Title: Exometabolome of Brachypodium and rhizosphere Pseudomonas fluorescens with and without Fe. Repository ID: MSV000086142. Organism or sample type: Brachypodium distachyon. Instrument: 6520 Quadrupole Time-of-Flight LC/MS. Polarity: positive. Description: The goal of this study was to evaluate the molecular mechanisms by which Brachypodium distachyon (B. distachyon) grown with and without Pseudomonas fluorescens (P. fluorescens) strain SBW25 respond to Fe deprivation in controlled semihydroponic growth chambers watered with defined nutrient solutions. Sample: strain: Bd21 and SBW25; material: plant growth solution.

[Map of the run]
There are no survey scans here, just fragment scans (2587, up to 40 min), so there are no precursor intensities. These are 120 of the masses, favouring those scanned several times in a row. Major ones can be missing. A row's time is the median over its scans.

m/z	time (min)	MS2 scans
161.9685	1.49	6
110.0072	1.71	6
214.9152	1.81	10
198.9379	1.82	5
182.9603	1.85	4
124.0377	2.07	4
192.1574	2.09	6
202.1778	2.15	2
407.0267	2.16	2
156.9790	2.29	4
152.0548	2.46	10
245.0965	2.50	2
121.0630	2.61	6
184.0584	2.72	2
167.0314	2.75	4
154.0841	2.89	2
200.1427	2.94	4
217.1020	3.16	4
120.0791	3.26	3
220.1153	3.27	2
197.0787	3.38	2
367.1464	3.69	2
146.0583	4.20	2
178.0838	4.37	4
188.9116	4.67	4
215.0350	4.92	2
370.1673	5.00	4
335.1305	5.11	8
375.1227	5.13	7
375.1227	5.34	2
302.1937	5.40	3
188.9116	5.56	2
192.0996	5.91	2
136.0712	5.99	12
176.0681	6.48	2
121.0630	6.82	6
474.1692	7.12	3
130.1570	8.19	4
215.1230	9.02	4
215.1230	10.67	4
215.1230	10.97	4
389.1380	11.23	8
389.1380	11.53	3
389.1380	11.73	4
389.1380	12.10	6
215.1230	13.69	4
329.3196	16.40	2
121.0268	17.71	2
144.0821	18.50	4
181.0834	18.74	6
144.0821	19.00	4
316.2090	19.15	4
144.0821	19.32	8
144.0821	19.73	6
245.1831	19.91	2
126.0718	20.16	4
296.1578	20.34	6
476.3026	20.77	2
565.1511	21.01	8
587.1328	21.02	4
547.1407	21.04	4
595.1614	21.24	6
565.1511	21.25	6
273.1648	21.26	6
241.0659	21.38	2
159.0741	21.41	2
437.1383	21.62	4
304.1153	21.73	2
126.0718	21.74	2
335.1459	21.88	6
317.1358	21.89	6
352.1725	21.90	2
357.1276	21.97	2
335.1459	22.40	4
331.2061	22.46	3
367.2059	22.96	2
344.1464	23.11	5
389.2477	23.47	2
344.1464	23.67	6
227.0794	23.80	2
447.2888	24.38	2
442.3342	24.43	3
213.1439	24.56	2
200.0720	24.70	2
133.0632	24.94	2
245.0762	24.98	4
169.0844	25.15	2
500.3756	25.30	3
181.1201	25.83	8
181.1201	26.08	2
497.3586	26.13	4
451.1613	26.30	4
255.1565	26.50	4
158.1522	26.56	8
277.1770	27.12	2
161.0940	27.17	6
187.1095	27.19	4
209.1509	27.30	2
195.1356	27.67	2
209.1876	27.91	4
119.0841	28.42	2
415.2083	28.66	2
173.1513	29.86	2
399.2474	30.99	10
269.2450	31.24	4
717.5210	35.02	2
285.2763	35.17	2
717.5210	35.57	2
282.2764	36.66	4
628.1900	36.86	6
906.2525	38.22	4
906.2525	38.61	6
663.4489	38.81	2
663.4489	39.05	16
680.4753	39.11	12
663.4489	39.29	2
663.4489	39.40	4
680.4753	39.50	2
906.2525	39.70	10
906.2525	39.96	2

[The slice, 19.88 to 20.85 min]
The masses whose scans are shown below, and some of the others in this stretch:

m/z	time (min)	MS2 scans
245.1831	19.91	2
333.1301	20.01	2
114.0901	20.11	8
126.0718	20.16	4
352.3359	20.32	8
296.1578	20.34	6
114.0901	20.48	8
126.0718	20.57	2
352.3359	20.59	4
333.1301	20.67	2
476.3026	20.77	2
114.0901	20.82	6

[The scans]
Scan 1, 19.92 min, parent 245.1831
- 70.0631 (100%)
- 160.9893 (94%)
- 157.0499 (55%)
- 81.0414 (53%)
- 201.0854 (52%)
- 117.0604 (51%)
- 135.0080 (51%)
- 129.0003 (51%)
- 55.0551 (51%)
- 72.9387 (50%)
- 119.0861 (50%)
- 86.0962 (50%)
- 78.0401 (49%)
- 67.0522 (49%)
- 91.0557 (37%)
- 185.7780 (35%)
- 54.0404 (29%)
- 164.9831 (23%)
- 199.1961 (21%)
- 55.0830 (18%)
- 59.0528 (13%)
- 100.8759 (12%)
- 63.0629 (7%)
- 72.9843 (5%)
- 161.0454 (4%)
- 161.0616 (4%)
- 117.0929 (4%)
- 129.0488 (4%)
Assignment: Ion formula probably C12H25N2O3+. This scan alone may not settle the call. Some main peaks are unassigned, so the spectrum may be mixed.

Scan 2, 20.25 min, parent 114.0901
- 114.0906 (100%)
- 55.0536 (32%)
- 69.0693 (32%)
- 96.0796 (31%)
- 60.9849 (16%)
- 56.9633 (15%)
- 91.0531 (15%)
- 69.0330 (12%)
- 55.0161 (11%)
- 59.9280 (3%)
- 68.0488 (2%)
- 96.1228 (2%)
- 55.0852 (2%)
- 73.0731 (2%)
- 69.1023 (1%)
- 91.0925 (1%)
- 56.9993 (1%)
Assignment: C6H12NO+; most likely C6H11NO as [M+H]+. No structure assigned.
Assigned peaks: m/z 55.0536 C4H7+ | m/z 68.0488 C4H6N+ | m/z 69.0330 C4H5O+ | m/z 69.0693 C5H9+ | m/z 96.0796 C6H10N+ | m/z 114.0906 C6H12NO+ (precursor)

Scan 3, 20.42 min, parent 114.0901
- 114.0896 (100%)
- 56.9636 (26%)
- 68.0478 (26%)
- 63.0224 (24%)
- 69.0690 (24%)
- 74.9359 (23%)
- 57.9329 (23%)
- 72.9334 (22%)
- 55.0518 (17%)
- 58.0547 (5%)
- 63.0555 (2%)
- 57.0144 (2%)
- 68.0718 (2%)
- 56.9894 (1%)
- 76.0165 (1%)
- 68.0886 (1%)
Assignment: Ion formula probably C6H12NO+. Some main peaks are unassigned, so the spectrum may be mixed.

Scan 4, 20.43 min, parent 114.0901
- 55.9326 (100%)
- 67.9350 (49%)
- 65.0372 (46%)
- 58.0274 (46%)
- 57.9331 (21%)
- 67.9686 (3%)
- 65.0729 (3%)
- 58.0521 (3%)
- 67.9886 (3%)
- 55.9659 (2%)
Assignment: Ion formula probably C6H12NO+. This scan alone may not settle the call. Some main peaks are unassigned, so the spectrum may be mixed.

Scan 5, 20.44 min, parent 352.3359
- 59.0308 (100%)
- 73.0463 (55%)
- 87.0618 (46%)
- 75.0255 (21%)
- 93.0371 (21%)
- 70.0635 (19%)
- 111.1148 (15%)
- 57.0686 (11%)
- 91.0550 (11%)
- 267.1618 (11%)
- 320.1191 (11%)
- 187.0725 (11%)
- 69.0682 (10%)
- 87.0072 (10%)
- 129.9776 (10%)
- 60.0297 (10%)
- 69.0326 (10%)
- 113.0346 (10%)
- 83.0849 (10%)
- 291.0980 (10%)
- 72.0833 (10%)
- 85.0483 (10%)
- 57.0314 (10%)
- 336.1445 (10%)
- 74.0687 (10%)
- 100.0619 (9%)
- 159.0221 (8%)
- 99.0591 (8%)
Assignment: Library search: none. No formula scored well. Small ions: 87.0072 C3H3O3+, 83.0849 C6H11+, 70.0635 C4H8N+, 57.0686 C4H9+. Possible markers: 70.0635 (proline immonium).

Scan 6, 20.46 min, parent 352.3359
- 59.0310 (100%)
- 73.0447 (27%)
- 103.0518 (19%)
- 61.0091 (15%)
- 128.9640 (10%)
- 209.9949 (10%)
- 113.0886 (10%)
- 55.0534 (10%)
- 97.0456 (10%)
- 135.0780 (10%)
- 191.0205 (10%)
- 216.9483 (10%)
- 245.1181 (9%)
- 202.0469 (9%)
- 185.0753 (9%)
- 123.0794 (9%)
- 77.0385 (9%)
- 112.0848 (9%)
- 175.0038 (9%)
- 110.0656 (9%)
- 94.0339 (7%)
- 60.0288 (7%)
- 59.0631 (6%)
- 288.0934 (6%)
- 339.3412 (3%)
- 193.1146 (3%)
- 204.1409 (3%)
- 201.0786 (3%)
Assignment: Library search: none. No formula scored well. Small ions: 77.0385 C6H5+, 55.0534 C4H7+.

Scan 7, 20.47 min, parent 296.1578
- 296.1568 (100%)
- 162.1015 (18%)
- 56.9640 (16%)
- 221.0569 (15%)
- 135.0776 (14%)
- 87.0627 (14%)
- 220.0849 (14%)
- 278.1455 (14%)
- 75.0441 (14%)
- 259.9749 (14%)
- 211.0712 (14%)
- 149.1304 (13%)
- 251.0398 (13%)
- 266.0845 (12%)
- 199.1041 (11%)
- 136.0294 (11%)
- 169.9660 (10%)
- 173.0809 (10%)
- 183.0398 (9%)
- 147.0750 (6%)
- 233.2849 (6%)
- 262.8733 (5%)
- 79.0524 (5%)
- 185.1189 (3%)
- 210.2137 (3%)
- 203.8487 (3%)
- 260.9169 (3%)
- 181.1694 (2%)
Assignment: Ion formula C14H22N3O4+; adduct and structure open. This scan alone may not settle the call.

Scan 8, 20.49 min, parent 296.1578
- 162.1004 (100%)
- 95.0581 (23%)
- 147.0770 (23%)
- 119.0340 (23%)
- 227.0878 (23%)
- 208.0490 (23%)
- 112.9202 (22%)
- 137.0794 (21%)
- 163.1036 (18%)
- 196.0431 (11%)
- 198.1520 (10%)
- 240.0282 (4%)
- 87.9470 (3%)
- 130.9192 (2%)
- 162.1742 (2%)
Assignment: C14H22N3O4+; most likely C14H21N3O4 as [M+H]+. No structure assigned. This scan alone may not settle the call.
Assigned peaks: m/z 137.0794 C5H13O4+ | m/z 147.0770 C8H9N3+• | m/z 162.1004 C9H12N3+ | m/z 227.0878 C9H13N3O4+•
Ranked candidates for C14H21N3O4 [M+H]+: Cc1cc2nc(N)n(CC(O)C(O)C(O)CO)c2cc1C (in silico) (0.16) | something else (0.84)

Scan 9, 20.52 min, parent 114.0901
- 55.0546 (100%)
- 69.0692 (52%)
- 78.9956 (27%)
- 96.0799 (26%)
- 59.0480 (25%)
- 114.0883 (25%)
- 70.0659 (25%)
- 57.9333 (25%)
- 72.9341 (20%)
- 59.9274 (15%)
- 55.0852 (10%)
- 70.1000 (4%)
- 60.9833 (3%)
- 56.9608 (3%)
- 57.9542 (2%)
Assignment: C6H12NO+; most likely C6H11NO as [M+H]+. No structure assigned.
Assigned peaks: m/z 55.0546 C4H7+ | m/z 59.0480 C3H7O+ | m/z 69.0692 C5H9+ | m/z 96.0799 C6H10N+
Ranked candidates for C6H11NO [M+H]+: Caprolactam, OC1=NCCCCC1 (0.30) | 2-methyl-1-nitrosopent-1-ene, CCCC(C)=CN=O (0.04) | 1-(3-methylazetidin-2-yl)ethanone, CC(=O)C1NCC1C (0.03) | Cyclohexanone oxime, ON=C1CCCCC1 (0.03) | something else (0.60)

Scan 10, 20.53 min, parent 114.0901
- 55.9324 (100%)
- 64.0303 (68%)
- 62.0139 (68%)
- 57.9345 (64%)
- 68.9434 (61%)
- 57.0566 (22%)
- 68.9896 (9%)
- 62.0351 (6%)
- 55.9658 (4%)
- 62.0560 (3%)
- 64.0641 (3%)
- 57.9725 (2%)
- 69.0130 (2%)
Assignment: Ion formula probably C6H12NO+. This scan alone may not settle the call. Some main peaks are unassigned, so the spectrum may be mixed.

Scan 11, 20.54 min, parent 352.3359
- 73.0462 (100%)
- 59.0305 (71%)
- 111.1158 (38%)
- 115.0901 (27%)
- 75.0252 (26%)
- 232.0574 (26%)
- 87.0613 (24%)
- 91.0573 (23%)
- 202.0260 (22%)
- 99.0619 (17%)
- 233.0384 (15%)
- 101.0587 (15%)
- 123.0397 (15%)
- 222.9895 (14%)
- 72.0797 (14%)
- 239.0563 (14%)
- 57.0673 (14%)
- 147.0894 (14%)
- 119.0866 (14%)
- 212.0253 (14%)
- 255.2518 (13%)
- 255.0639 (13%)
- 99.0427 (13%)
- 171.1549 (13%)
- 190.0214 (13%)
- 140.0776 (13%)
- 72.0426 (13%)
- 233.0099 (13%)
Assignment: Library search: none. No formula scored well. Small ions: 111.1158 C8H15+, 72.0797 C4H10N+.

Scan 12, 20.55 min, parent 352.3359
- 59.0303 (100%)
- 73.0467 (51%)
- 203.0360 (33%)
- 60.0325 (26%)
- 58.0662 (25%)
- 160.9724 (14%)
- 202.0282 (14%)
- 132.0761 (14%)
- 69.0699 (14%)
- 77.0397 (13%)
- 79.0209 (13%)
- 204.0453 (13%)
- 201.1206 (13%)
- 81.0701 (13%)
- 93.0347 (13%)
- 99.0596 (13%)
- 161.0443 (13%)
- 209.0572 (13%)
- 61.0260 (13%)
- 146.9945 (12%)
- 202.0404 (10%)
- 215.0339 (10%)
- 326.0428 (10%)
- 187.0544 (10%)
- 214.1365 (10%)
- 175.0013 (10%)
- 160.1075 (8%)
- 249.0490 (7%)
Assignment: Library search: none. No formula scored well. Small ions: 81.0701 C6H9+, 69.0699 C5H9+.

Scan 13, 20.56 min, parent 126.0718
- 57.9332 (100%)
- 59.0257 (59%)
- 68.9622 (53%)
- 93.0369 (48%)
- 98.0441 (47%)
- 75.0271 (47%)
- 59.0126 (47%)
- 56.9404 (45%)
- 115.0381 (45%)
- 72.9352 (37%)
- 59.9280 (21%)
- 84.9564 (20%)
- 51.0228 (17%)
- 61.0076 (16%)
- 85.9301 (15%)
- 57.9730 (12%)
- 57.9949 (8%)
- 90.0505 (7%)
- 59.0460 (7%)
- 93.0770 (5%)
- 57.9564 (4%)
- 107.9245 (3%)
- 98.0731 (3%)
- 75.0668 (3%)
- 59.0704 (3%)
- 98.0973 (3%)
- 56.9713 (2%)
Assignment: Reads as inorganic or metal-containing ion. This scan alone may not settle the call.

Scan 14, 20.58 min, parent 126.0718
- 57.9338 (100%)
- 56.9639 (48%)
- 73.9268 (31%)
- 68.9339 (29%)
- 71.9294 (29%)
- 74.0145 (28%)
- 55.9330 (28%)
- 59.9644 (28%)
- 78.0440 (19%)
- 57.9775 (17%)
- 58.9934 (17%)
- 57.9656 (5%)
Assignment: Reads as inorganic or metal-containing ion. This scan alone may not settle the call.

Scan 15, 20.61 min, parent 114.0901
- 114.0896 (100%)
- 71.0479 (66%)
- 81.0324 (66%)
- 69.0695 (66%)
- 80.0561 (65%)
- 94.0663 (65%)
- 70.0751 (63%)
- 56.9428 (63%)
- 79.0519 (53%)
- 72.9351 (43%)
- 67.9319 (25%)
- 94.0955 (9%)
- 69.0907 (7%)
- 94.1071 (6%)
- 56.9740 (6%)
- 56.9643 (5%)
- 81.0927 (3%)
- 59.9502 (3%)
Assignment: Ion formula probably C6H12NO+.

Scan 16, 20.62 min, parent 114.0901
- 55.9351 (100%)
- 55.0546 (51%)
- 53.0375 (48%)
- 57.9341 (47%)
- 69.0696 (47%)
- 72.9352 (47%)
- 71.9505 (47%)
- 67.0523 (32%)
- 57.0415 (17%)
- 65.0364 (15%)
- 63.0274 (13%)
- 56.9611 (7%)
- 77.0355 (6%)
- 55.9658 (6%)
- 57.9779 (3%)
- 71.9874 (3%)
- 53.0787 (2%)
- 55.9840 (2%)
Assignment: Ion formula probably C6H12NO+. Some main peaks are unassigned, so the spectrum may be mixed.

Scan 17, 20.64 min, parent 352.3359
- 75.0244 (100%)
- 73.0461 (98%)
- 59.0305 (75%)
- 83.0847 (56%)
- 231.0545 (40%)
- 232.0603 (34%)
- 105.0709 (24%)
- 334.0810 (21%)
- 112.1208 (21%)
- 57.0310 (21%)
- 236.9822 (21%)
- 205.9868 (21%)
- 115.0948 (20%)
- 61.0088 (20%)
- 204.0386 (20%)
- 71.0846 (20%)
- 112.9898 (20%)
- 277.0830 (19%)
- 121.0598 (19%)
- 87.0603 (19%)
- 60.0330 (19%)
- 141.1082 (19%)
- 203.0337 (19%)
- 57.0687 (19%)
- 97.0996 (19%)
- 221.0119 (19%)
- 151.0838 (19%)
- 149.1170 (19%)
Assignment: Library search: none. No formula scored well. Small ions: 149.1170 C7H17O3+, 97.0996 C7H13+, 83.0847 C6H11+, 71.0846 C5H11+, 57.0687 C4H9+.

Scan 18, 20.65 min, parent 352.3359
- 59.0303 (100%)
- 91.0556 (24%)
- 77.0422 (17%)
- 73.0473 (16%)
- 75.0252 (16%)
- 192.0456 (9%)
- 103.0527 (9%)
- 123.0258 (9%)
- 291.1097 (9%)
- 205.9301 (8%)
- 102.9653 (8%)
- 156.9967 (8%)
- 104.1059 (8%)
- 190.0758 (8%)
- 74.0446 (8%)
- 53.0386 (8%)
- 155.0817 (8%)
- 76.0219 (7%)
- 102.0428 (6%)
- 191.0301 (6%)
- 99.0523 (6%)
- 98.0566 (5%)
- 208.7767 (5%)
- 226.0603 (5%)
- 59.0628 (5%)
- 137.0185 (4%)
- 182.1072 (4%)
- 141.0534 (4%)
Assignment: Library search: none. No formula scored well. Small ions: 104.1059 C5H14NO+, 103.0527 C8H7+, 53.0386 C4H5+.

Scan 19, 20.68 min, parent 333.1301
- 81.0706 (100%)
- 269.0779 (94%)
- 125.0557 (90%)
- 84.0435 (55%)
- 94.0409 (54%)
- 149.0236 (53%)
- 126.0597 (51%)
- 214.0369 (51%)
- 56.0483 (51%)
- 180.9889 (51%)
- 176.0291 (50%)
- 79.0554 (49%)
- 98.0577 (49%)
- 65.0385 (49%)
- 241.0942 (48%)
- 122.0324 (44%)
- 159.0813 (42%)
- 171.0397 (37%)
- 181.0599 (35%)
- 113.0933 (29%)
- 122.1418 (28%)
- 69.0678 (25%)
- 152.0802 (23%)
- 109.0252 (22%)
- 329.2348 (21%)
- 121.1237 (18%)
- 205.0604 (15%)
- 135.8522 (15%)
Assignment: Ion formula probably C18H21O6+. This scan alone may not settle the call. Some main peaks are unassigned, so the spectrum may be mixed.

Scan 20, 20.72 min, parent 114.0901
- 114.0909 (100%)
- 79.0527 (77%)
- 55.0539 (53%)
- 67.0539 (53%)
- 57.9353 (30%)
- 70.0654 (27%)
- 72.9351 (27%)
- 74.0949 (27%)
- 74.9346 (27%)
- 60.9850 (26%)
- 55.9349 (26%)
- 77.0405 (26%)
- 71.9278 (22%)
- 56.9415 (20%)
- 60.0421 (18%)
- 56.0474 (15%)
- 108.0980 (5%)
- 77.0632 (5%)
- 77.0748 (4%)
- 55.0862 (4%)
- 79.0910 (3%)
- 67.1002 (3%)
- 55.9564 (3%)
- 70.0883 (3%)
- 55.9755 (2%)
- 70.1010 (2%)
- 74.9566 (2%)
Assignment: C6H12NO+; most likely C6H11NO as [M+H]+. No structure assigned.
Assigned peaks: m/z 55.0539 C4H7+ | m/z 67.0539 C5H7+ | m/z 70.0654 C4H8N+ | m/z 79.0527 C6H7+ | m/z 114.0909 C6H12NO+ (precursor)

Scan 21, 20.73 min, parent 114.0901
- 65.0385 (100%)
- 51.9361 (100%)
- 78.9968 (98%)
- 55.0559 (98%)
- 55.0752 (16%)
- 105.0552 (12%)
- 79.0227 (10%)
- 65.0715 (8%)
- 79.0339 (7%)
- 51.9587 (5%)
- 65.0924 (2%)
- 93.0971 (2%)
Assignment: Ion formula C6H12NO+; adduct and structure open. This scan alone may not settle the call. Some main peaks are unassigned, so the spectrum may be mixed.

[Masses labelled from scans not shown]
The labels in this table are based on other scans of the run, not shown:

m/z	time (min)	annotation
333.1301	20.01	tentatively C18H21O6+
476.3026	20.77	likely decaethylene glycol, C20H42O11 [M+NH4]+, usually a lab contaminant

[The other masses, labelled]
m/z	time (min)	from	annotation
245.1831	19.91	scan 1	tentatively C12H25N2O3+ (the spectrum may be mixed)
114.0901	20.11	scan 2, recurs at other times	probably C6H11NO [M+H]+ (perhaps background, or a peak's tail)
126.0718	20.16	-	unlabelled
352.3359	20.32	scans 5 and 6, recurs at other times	unlabelled (perhaps background, or a peak's tail)
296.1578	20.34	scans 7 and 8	probably C14H21N3O4 [M+H]+
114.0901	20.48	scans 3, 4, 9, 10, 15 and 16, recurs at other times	probably C6H11NO [M+H]+ (perhaps background, or a peak's tail)
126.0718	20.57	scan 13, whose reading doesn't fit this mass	unlabelled
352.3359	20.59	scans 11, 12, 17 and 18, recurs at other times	unlabelled (perhaps background, or a peak's tail)
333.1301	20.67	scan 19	tentatively C18H21O6+ (the spectrum may be mixed)
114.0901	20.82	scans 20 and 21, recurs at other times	probably C6H11NO [M+H]+ (perhaps background, or a peak's tail)